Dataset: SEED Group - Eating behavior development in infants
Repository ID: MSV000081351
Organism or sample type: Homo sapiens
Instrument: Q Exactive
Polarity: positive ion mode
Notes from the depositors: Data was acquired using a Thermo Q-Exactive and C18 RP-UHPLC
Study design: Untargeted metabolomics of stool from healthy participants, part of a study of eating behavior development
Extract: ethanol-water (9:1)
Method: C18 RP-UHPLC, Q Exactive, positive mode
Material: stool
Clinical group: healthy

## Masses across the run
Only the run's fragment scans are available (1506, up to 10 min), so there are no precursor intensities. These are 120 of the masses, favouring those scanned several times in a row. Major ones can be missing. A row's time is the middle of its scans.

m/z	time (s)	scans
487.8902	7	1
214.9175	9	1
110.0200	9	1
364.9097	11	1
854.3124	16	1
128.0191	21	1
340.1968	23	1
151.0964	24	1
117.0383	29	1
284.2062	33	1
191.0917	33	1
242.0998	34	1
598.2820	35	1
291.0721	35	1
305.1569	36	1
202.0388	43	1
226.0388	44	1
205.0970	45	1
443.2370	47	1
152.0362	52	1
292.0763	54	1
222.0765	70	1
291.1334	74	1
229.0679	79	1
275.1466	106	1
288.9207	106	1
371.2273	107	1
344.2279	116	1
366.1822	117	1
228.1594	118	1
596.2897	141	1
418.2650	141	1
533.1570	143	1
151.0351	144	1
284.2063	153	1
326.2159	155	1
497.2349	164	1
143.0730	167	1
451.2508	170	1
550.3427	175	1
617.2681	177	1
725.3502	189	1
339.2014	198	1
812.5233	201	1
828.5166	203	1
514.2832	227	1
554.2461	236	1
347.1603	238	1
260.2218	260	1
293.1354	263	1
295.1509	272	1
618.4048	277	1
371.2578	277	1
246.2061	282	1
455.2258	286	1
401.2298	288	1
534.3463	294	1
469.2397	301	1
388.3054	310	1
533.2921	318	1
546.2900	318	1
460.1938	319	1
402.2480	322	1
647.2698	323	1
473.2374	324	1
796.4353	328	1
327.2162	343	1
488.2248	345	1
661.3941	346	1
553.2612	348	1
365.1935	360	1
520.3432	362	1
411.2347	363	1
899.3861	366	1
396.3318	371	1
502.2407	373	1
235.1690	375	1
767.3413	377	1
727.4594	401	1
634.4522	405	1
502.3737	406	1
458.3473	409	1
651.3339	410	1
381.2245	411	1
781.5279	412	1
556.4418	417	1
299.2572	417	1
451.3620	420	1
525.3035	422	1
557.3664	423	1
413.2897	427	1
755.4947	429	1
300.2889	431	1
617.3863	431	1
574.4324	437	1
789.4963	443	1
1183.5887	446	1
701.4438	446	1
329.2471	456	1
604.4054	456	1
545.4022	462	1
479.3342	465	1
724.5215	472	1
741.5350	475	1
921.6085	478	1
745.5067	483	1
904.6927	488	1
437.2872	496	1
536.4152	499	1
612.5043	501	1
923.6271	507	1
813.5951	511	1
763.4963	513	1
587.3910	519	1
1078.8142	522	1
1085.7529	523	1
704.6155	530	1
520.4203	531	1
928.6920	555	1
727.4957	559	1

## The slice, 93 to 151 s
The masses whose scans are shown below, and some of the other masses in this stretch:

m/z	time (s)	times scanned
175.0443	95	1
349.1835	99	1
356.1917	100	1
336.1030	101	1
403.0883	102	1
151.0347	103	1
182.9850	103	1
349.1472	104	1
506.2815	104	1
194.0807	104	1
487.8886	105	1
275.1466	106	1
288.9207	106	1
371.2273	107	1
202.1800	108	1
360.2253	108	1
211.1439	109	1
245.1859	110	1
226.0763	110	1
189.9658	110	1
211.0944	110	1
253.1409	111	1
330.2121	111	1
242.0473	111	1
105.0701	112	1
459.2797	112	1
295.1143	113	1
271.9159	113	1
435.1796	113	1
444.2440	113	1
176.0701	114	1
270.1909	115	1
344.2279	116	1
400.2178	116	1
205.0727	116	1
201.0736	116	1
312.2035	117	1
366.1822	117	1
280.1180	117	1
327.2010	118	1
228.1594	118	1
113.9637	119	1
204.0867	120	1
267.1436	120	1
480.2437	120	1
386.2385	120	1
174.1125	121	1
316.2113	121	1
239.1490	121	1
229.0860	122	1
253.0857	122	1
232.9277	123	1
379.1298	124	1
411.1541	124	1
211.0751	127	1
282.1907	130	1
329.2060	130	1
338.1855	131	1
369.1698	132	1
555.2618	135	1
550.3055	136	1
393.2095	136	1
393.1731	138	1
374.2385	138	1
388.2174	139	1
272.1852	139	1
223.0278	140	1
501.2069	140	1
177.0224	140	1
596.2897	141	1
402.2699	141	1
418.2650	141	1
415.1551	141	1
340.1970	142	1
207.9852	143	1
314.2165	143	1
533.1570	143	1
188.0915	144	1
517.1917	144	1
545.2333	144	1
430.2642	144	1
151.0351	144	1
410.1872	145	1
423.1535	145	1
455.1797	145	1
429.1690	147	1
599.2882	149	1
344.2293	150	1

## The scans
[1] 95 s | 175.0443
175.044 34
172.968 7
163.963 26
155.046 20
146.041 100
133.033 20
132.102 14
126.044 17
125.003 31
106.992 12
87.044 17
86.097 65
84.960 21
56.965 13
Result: Neutral losses: C2H2O to 133.033. Fragments with one fitting formula: 87.044 C4H7O2+.

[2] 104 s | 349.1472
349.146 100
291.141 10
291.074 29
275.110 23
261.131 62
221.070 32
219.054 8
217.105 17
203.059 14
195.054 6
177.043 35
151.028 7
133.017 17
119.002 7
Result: Best ion formula, uncertain: C13H26NaO9+. This scan alone may not settle the call.

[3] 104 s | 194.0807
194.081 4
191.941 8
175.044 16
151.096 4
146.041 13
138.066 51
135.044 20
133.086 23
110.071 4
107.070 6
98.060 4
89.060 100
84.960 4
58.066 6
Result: The ion is C10H12NO3+. This scan alone may not settle the call. Estimated probability 0.96.
Fragment ions:
- 194.081 = C10H12NO3+ (precursor)
- 135.044 = C8H7O2+ (loss of C2H5NO)
- 98.060 = C5H8NO+ (loss of C5H4O2)
- 89.060 = C4H9O2+
- 58.066 = C3H8N+

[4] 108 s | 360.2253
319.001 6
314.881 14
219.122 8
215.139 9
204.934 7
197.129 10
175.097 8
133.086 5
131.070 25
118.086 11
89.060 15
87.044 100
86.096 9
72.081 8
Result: Best ion formula, uncertain: C18H31N3NaO3+. Another ion of the same compound would help confirm this. Estimated probability 0.79.
Fragment ions:
- 215.139 = C10H19N2O3+
- 197.129 = C10H17N2O2+
- 131.070 = C6H11O3+
- 118.086 = C5H12NO2+
- 87.044 = C4H7O2+
- 86.096 = C5H12N+
- 72.081 = C4H10N+

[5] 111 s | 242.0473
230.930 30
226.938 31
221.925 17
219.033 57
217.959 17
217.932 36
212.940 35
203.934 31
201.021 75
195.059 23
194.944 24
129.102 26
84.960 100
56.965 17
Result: Reads as inorganic or metal-containing ion. Estimated probability 0.65.

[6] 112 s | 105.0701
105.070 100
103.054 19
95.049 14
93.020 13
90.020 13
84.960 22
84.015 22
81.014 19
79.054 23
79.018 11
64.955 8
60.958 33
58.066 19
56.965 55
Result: The ion is C8H9+. This scan alone may not settle the call. Much of the strong signal is not assigned to this ion.

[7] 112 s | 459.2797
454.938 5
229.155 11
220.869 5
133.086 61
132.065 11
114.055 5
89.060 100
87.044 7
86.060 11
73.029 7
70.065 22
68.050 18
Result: Fragments with one fitting formula: 132.065 C5H10NO3+, 114.055 C5H8NO2+, 89.060 C4H9O2+, 87.044 C4H7O2+, 86.060 C4H8NO+, 73.029 C3H5O2+, 70.065 C4H8N+, 68.050 C4H6N+. Possible markers: 89.060 (polyethylene glycol unit), 70.065 (proline immonium).

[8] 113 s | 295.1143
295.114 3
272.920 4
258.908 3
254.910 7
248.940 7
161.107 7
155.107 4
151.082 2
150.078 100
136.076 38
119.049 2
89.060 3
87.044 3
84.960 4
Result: Best ion formula, uncertain: C11H15N6O4+. Estimated probability 0.56.
Fragment ions:
- 295.114 = C11H15N6O4+ (precursor)
- 150.078 = C6H8N5+
- 136.076 = C8H10NO+
Chance of each structure for C11H14N6O4 [M+H]+:
- CNc1ncnc2c1ncn2C1OC(C(=O)O)C(N)C1O 0.16
- CC(O)C(NC(=O)N(C)c1ncnc2nc[nH]c12)C(=O)O 0.04
- none of these 0.80

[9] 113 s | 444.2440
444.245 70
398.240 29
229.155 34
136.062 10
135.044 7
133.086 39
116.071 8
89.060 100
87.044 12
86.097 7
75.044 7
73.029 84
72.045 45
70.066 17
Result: Best ion formula, uncertain: C18H38NO11+. Estimated probability 0.58.
Fragment ions:
- 444.245 = C18H38NO11+ (precursor)
- 398.240 = C17H36NO9+ (loss of CH2O2)
- 135.044 = C8H7O2+
- 116.071 = C5H10NO2+
- 89.060 = C4H9O2+
- 87.044 = C4H7O2+
- 86.097 = C5H12N+
- 75.044 = C3H7O2+
- 73.029 = C3H5O2+
- 72.045 = C3H6NO+
- 70.066 = C4H8N+
Chance of each structure for C18H37NO11 [M+H]+:
- NC(C(=O)O)C(O)COCCOCCOCCOCCOCCOCCOCCO (in silico) 0.14
- none of these 0.86

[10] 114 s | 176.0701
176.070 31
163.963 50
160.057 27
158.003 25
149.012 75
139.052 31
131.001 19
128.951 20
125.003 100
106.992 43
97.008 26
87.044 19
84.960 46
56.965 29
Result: The ion is C10H10NO2+. This scan alone may not settle the call. Much of the strong signal is not assigned to this ion.

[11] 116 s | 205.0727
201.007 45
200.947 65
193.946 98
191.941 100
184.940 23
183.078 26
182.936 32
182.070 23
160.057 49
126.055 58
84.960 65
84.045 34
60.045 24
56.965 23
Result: Fragments with one fitting formula: 126.055 C6H8NO2+, 84.045 C4H6NO+, 60.045 C2H6NO+. Possible markers: 84.045 (glutamate or glutamine fragment).

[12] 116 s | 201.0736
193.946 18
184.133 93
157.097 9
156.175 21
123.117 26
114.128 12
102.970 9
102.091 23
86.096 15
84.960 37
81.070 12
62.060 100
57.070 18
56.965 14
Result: Fragments with one fitting formula: 62.060 C2H8NO+, 57.070 C4H9+.

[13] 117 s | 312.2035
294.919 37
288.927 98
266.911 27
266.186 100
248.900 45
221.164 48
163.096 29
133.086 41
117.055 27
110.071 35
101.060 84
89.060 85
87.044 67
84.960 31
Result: Fragments with one fitting formula: 110.071 C5H8N3+, 101.060 C5H9O2+, 89.060 C4H9O2+, 87.044 C4H7O2+. Possible markers: 110.071 (histidine immonium), 89.060 (polyethylene glycol unit).

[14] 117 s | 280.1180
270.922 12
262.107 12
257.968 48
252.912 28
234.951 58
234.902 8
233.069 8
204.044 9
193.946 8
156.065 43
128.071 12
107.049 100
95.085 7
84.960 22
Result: Best ion formula, uncertain: C14H18NO5+.

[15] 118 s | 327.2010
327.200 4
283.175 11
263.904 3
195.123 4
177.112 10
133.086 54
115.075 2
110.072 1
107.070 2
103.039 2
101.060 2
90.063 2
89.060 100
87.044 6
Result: The ion is C14H31O8+. Estimated probability 1.00. Likely class: Organooxygen compounds.
Fragment ions:
- 327.200 = C14H31O8+ (precursor)
- 283.175 = C12H27O7+ (loss of C2H4O)
- 177.112 = C8H17O4+
- 89.060 = C4H9O2+
- 87.044 = C4H7O2+

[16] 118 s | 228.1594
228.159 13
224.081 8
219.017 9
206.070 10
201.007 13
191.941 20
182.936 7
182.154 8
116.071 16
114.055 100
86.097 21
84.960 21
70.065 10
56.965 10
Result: Ion C12H22NO3+, likely [M+H]+ of C12H21NO3; structure open. Estimated probability 0.86.
Fragment ions:
- 228.159 = C12H22NO3+ (precursor)
- 182.154 = C11H20NO+ (loss of CH2O2)
- 116.071 = C5H10NO2+
- 114.055 = C5H8NO2+
- 86.097 = C5H12N+
- 70.065 = C4H8N+

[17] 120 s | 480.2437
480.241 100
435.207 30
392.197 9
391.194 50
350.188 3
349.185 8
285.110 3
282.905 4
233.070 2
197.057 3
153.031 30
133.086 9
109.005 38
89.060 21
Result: Fragments with one fitting formula: 89.060 C4H9O2+. Possible markers: 89.060 (polyethylene glycol unit).

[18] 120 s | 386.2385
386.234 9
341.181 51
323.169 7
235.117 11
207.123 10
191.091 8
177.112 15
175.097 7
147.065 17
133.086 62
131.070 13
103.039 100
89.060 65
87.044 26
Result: Ion C16H36NO9+, likely [M+NH4]+ of C16H32O9; structure open. Estimated probability 0.97.
Fragment ions:
- 386.234 = C16H36NO9+ (precursor)
- 341.181 = C14H29O9+ (loss of C2H7N)
- 323.169 = C14H27O8+
- 207.123 = C9H19O5+
- 191.091 = C8H15O5+
- 177.112 = C8H17O4+
- 175.097 = C8H15O4+
- 147.065 = C6H11O4+
- 131.070 = C6H11O3+
- 103.039 = C4H7O3+
- 89.060 = C4H9O2+
- 87.044 = C4H7O2+
Chance of each structure for C16H32O9 [M+NH4]+:
- CCOC(=O)COCCOCCOCCOCCOCCOCCO 0.14
- none of these 0.86

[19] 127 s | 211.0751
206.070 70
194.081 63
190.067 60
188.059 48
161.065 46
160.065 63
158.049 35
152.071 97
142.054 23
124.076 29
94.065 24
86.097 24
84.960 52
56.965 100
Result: Likely calcium adduct ion: CaC8H15N2O2+. Estimated probability 0.51.

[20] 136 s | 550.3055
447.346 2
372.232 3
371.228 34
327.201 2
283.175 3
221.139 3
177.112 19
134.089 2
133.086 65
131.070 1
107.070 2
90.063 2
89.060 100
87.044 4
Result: Ion C22H48NO14+, likely [M+NH4]+ of C22H44O14; structure open. Estimated probability 0.99. Likely class: Organooxygen compounds.
Fragment ions:
- 371.228 = C16H35O9+
- 177.112 = C8H17O4+
- 89.060 = C4H9O2+
- 87.044 = C4H7O2+
Chance of each structure for C22H44O14 [M+NH4]+:
- OCCOCCOCCOCCOCCOCCOCCOCCOC1OC(CO)C(O)C(O)C1O (in silico) 0.20
- none of these 0.80

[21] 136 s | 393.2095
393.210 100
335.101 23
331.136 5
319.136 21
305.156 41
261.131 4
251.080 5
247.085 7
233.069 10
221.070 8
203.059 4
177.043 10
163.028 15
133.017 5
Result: Likely calcium adduct ion: CaC16H37N2O4S+. Estimated probability 0.59.

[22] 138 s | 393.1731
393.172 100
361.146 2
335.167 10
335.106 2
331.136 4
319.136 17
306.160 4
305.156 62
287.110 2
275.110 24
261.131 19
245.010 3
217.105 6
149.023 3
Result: Best ion formula, uncertain: C15H30NaO10+. Estimated probability 0.63.
Fragment ions:
- 393.172 = C15H30NaO10+ (precursor)
- 335.167 = C13H28NaO8+ (loss of C2H2O2)
- 331.136 = C13H24NaO8+ (loss of C2H6O2)
- 319.136 = C12H24NaO8+ (loss of C3H6O2)
- 305.156 = C12H26NaO7+ (loss of C3H4O3)
- 275.110 = C10H20NaO7+
- 261.131 = C10H22NaO6+
- 217.105 = C8H18NaO5+
- 149.023 = C8H5O3+

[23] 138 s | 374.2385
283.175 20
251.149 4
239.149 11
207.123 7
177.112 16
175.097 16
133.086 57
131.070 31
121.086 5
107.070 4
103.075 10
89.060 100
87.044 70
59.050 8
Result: Ion C15H36NO9+, likely [M+NH4]+ of C15H32O9; structure open. Estimated probability 0.94. Likely class: Organooxygen compounds.
Fragment ions:
- 283.175 = C12H27O7+ (loss of C3H9NO2)
- 239.149 = C10H23O6+
- 177.112 = C8H17O4+
- 175.097 = C8H15O4+
- 131.070 = C6H11O3+
- 107.070 = C4H11O3+
- 103.075 = C5H11O2+
- 89.060 = C4H9O2+
- 87.044 = C4H7O2+
- 59.050 = C3H7O+
Chance of each structure for C15H32O9 [M+NH4]+:
- OCCOCCOCCOCCOCCOCCOCC(O)CO 0.16
- none of these 0.84

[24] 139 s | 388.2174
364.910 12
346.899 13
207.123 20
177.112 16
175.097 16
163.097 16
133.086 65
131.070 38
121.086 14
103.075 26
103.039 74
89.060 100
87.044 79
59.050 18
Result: Best ion formula, uncertain: C15H34NO10+. Estimated probability 0.56.
Fragment ions:
- 207.123 = C9H19O5+
- 177.112 = C8H17O4+
- 175.097 = C8H15O4+
- 163.097 = C7H15O4+
- 131.070 = C6H11O3+
- 103.075 = C5H11O2+
- 103.039 = C4H7O3+
- 89.060 = C4H9O2+
- 87.044 = C4H7O2+
- 59.050 = C3H7O+
Chance of each structure for C15H30O10 [M+NH4]+:
- O=C(O)OCCOCCOCCOCCOCCOCCOCCO 0.11
- none of these 0.89

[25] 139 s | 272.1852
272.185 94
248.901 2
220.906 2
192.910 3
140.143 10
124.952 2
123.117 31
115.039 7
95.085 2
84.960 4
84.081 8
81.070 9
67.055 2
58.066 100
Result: Ion C14H26NO4+, likely [M+H]+ of C14H25NO4; structure open. Estimated probability 0.97. Likely class: Fatty Acyls.
Fragment ions:
- 272.185 = C14H26NO4+ (precursor)
- 140.143 = C9H18N+
- 123.117 = C9H15+
- 115.039 = C5H7O3+
- 84.081 = C5H10N+
- 81.070 = C6H9+
- 58.066 = C3H8N+
Chance of each structure for C14H25NO4 [M+H]+:
- COC(=O)CCC(=O)OC1CC(C)(C)NC(C)(C)C1 0.25
- CC1(C)CC(OC(=O)CCCC(=O)O)CC(C)(C)N1 0.23
- CC(CC(=O)OC1CC(C)(C)NC(C)(C)C1)C(=O)O 0.04
- none of these 0.48

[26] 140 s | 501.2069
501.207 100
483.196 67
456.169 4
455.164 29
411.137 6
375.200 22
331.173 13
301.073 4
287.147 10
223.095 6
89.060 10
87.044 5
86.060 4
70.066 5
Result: Ion C18H39NaO12P+, likely [M+Na]+ of C18H39O12P; structure open. Another ion of the same compound would help confirm this. Estimated probability 0.83.
Fragment ions:
- 501.207 = C18H39NaO12P+ (precursor)
- 483.196 = C18H37NaO11P+ (loss of H2O)
- 455.164 = C16H33NaO11P+ (loss of C2H6O)
- 411.137 = C14H29NaO10P+ (loss of C4H10O2)
- 375.200 = C16H32NaO8+
- 331.173 = C14H28NaO7+
- 287.147 = C12H24NaO6+
- 89.060 = C4H9O2+
- 87.044 = C4H7O2+

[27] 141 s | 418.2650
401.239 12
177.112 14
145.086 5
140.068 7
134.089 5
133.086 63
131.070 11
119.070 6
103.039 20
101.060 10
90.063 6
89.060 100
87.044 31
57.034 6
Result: Ion C17H40NO10+, likely [M+NH4]+ of C17H36O10; structure open. Estimated probability 0.99.
Fragment ions:
- 401.239 = C17H37O10+ (loss of NH3)
- 177.112 = C8H17O4+
- 145.086 = C7H13O3+
- 131.070 = C6H11O3+
- 119.070 = C5H11O3+
- 103.039 = C4H7O3+
- 101.060 = C5H9O2+
- 89.060 = C4H9O2+
- 87.044 = C4H7O2+
- 57.034 = C3H5O+

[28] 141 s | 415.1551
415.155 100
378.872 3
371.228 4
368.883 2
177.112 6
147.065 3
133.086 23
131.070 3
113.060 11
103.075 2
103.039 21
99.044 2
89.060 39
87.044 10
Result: Fragments with one fitting formula: 147.065 C6H11O4+, 131.070 C6H11O3+, 113.060 C6H9O2+, 103.075 C5H11O2+, 103.039 C4H7O3+, 99.044 C5H7O2+, 89.060 C4H9O2+, 87.044 C4H7O2+. Possible markers: 89.060 (polyethylene glycol unit).

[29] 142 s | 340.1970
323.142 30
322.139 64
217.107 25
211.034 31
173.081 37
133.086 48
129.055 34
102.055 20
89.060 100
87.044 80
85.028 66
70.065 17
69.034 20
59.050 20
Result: The ion is C14H30NO8+. Estimated probability 0.94.
Fragment ions:
- 173.081 = C8H13O4+
- 129.055 = C6H9O3+
- 89.060 = C4H9O2+
- 87.044 = C4H7O2+
- 85.028 = C4H5O2+
- 69.034 = C4H5O+
- 59.050 = C3H7O+

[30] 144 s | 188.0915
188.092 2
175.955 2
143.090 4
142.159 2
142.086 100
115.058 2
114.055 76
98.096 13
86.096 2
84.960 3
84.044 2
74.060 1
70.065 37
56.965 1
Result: Ion C8H14NO4+, likely [M+H]+ of C8H13NO4; structure open. Estimated probability 0.98. Likely class: Carboxylic acids and derivatives.
Fragment ions:
- 188.092 = C8H14NO4+ (precursor)
- 142.086 = C7H12NO2+ (loss of CH2O2)
- 114.055 = C5H8NO2+ (loss of C3H6O2)
- 98.096 = C6H12N+ (loss of C2H2O4)
- 70.065 = C4H8N+

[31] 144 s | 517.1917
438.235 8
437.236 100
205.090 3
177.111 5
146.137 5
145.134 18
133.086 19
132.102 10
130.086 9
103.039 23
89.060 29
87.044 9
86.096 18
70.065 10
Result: Neutral losses: SO3 to 437.236. Fragments with one fitting formula: 145.134 C7H17N2O+, 132.102 C6H14NO2+, 130.086 C6H12NO2+, 103.039 C4H7O3+, 89.060 C4H9O2+, 87.044 C4H7O2+, 86.096 C5H12N+, 70.065 C4H8N+. Possible markers: 89.060 (polyethylene glycol unit), 86.096 (leucine or isoleucine immonium).

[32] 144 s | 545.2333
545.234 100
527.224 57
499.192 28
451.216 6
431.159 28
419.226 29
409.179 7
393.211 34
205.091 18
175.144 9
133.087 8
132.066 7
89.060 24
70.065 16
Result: Ion C23H34N6NaO8+, likely [M+Na]+ of C23H34N6O8; structure open. Estimated probability 0.84. Likely class: Polypeptides. Another ion of the same compound would help confirm this.
Fragment ions:
- 545.234 = C23H34N6NaO8+ (precursor)
- 527.224 = C23H32N6NaO7+ (loss of H2O)
- 499.192 = C21H28N6NaO7+ (loss of C2H6O)
- 451.216 = C19H32N4NaO7+ (loss of C4H2N2O)
- 409.179 = C15H26N6NaO6+
- 205.091 = C4H14N4NaO4+
- 175.144 = C8H19N2O2+
- 132.066 = C5H10NO3+
- 89.060 = C4H9O2+
- 70.065 = C4H8N+

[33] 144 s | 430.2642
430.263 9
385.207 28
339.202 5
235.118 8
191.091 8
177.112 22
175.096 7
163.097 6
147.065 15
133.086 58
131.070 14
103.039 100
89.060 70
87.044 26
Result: Ion C18H40NO10+, likely [M+NH4]+ of C18H36O10; structure open. Estimated probability 0.94.
Fragment ions:
- 430.263 = C18H40NO10+ (precursor)
- 385.207 = C16H33O10+ (loss of C2H7N)
- 339.202 = C15H31O8+ (loss of C3H9NO2)
- 235.118 = C10H19O6+
- 191.091 = C8H15O5+
- 177.112 = C8H17O4+
- 175.096 = C8H15O4+
- 163.097 = C7H15O4+
- 147.065 = C6H11O4+
- 131.070 = C6H11O3+
- 103.039 = C4H7O3+
- 89.060 = C4H9O2+
- 87.044 = C4H7O2+
Chance of each structure for C18H36O10 [M+NH4]+:
- CCOC(=O)COCCOCCOCCOCCOCCOCCOCCO 0.35
- COC(=O)CCOCCOCCOCCOCCOCCOCCOCCO 0.13
- none of these 0.52

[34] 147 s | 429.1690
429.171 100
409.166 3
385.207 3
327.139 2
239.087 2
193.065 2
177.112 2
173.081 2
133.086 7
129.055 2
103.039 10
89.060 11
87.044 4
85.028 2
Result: Fragments with one fitting formula: 129.055 C6H9O3+, 103.039 C4H7O3+, 89.060 C4H9O2+, 87.044 C4H7O2+, 85.028 C4H5O2+. Possible markers: 89.060 (polyethylene glycol unit).

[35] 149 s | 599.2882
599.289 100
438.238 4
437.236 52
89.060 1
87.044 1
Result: Ion C24H48NaO15+, likely [M+Na]+ of C24H48O15; structure open. Estimated probability 0.91. Likely class: Organooxygen compounds. Another ion of the same compound would help confirm this.
Fragment ions:
- 599.289 = C24H48NaO15+ (precursor)
- 437.236 = C18H38NaO10+

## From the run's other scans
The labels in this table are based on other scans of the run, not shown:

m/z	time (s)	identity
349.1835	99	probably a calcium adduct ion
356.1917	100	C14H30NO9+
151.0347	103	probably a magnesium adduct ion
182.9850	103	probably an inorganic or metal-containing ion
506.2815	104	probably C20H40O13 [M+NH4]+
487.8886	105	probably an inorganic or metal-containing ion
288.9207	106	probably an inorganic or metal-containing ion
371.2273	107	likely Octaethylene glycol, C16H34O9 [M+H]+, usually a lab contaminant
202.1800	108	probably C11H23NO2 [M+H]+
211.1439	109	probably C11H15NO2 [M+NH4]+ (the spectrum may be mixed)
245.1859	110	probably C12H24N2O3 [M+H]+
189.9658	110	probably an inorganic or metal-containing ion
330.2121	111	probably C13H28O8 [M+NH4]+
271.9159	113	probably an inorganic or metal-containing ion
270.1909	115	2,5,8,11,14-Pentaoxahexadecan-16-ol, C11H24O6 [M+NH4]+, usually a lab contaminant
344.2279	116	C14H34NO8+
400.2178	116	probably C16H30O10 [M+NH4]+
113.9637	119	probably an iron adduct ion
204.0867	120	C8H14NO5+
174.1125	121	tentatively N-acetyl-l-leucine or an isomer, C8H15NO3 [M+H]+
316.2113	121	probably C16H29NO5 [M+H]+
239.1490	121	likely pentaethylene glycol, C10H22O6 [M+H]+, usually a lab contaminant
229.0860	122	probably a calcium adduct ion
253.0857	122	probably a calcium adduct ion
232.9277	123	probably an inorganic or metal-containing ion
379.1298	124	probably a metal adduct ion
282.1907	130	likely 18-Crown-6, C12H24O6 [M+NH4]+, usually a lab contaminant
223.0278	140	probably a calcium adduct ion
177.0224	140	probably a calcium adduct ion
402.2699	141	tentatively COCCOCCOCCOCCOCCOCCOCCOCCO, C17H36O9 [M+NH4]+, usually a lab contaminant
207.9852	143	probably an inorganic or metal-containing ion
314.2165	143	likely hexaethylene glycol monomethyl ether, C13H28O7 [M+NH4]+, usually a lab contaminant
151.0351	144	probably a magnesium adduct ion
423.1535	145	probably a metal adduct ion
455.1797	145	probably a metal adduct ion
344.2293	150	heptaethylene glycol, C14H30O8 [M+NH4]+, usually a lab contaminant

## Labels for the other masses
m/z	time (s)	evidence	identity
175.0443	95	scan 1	unknown
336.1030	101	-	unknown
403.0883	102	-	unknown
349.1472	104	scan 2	tentatively C13H26NaO9+
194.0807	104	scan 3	probably C10H12NO3+
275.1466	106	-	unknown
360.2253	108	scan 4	tentatively C18H31N3NaO3+
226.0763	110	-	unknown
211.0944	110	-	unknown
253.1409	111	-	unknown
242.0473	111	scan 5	probably an inorganic or metal-containing ion
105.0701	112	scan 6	probably C8H9+ (the spectrum may be mixed)
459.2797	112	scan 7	unknown
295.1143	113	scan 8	tentatively C11H15N6O4+
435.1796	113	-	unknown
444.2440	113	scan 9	tentatively C18H38NO11+
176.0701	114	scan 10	probably C10H10NO2+ (the spectrum may be mixed)
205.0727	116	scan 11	unknown
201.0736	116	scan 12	unknown
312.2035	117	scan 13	unknown
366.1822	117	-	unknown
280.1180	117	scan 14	tentatively C14H18NO5+
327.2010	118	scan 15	C14H31O8+
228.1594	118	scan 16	probably C12H21NO3 [M+H]+
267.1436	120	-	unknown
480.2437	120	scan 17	unknown
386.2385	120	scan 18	probably C16H32O9 [M+NH4]+
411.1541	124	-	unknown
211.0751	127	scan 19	probably a calcium adduct ion
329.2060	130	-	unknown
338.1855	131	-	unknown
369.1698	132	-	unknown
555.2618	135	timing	probably [M+Na]+ of the molecule that gives 550.3055 (C22H44O14)
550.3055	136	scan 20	probably C22H44O14 [M+NH4]+
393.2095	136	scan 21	probably a calcium adduct ion
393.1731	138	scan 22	tentatively C15H30NaO10+
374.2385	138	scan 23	probably C15H32O9 [M+NH4]+, in a PEG-type series, so probably a contaminant
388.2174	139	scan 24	tentatively C15H34NO10+
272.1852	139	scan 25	probably C14H25NO4 [M+H]+
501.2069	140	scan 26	probably C18H39O12P [M+Na]+
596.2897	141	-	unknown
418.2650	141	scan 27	probably C17H36O10 [M+NH4]+, in a PEG-type series, so probably a contaminant
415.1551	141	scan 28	unknown
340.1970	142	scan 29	C14H30NO8+
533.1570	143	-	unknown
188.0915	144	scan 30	probably C8H13NO4 [M+H]+
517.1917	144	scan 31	unknown
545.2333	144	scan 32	probably C23H34N6O8 [M+Na]+
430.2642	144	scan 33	probably C18H36O10 [M+NH4]+
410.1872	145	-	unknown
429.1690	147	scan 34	unknown
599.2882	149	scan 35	probably C24H48O15 [M+Na]+

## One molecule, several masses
- At 136 s, 2 masses probably come from one molecule, C22H44O14: 550.3055 [M+NH4]+ and 555.2618 [M+Na]+.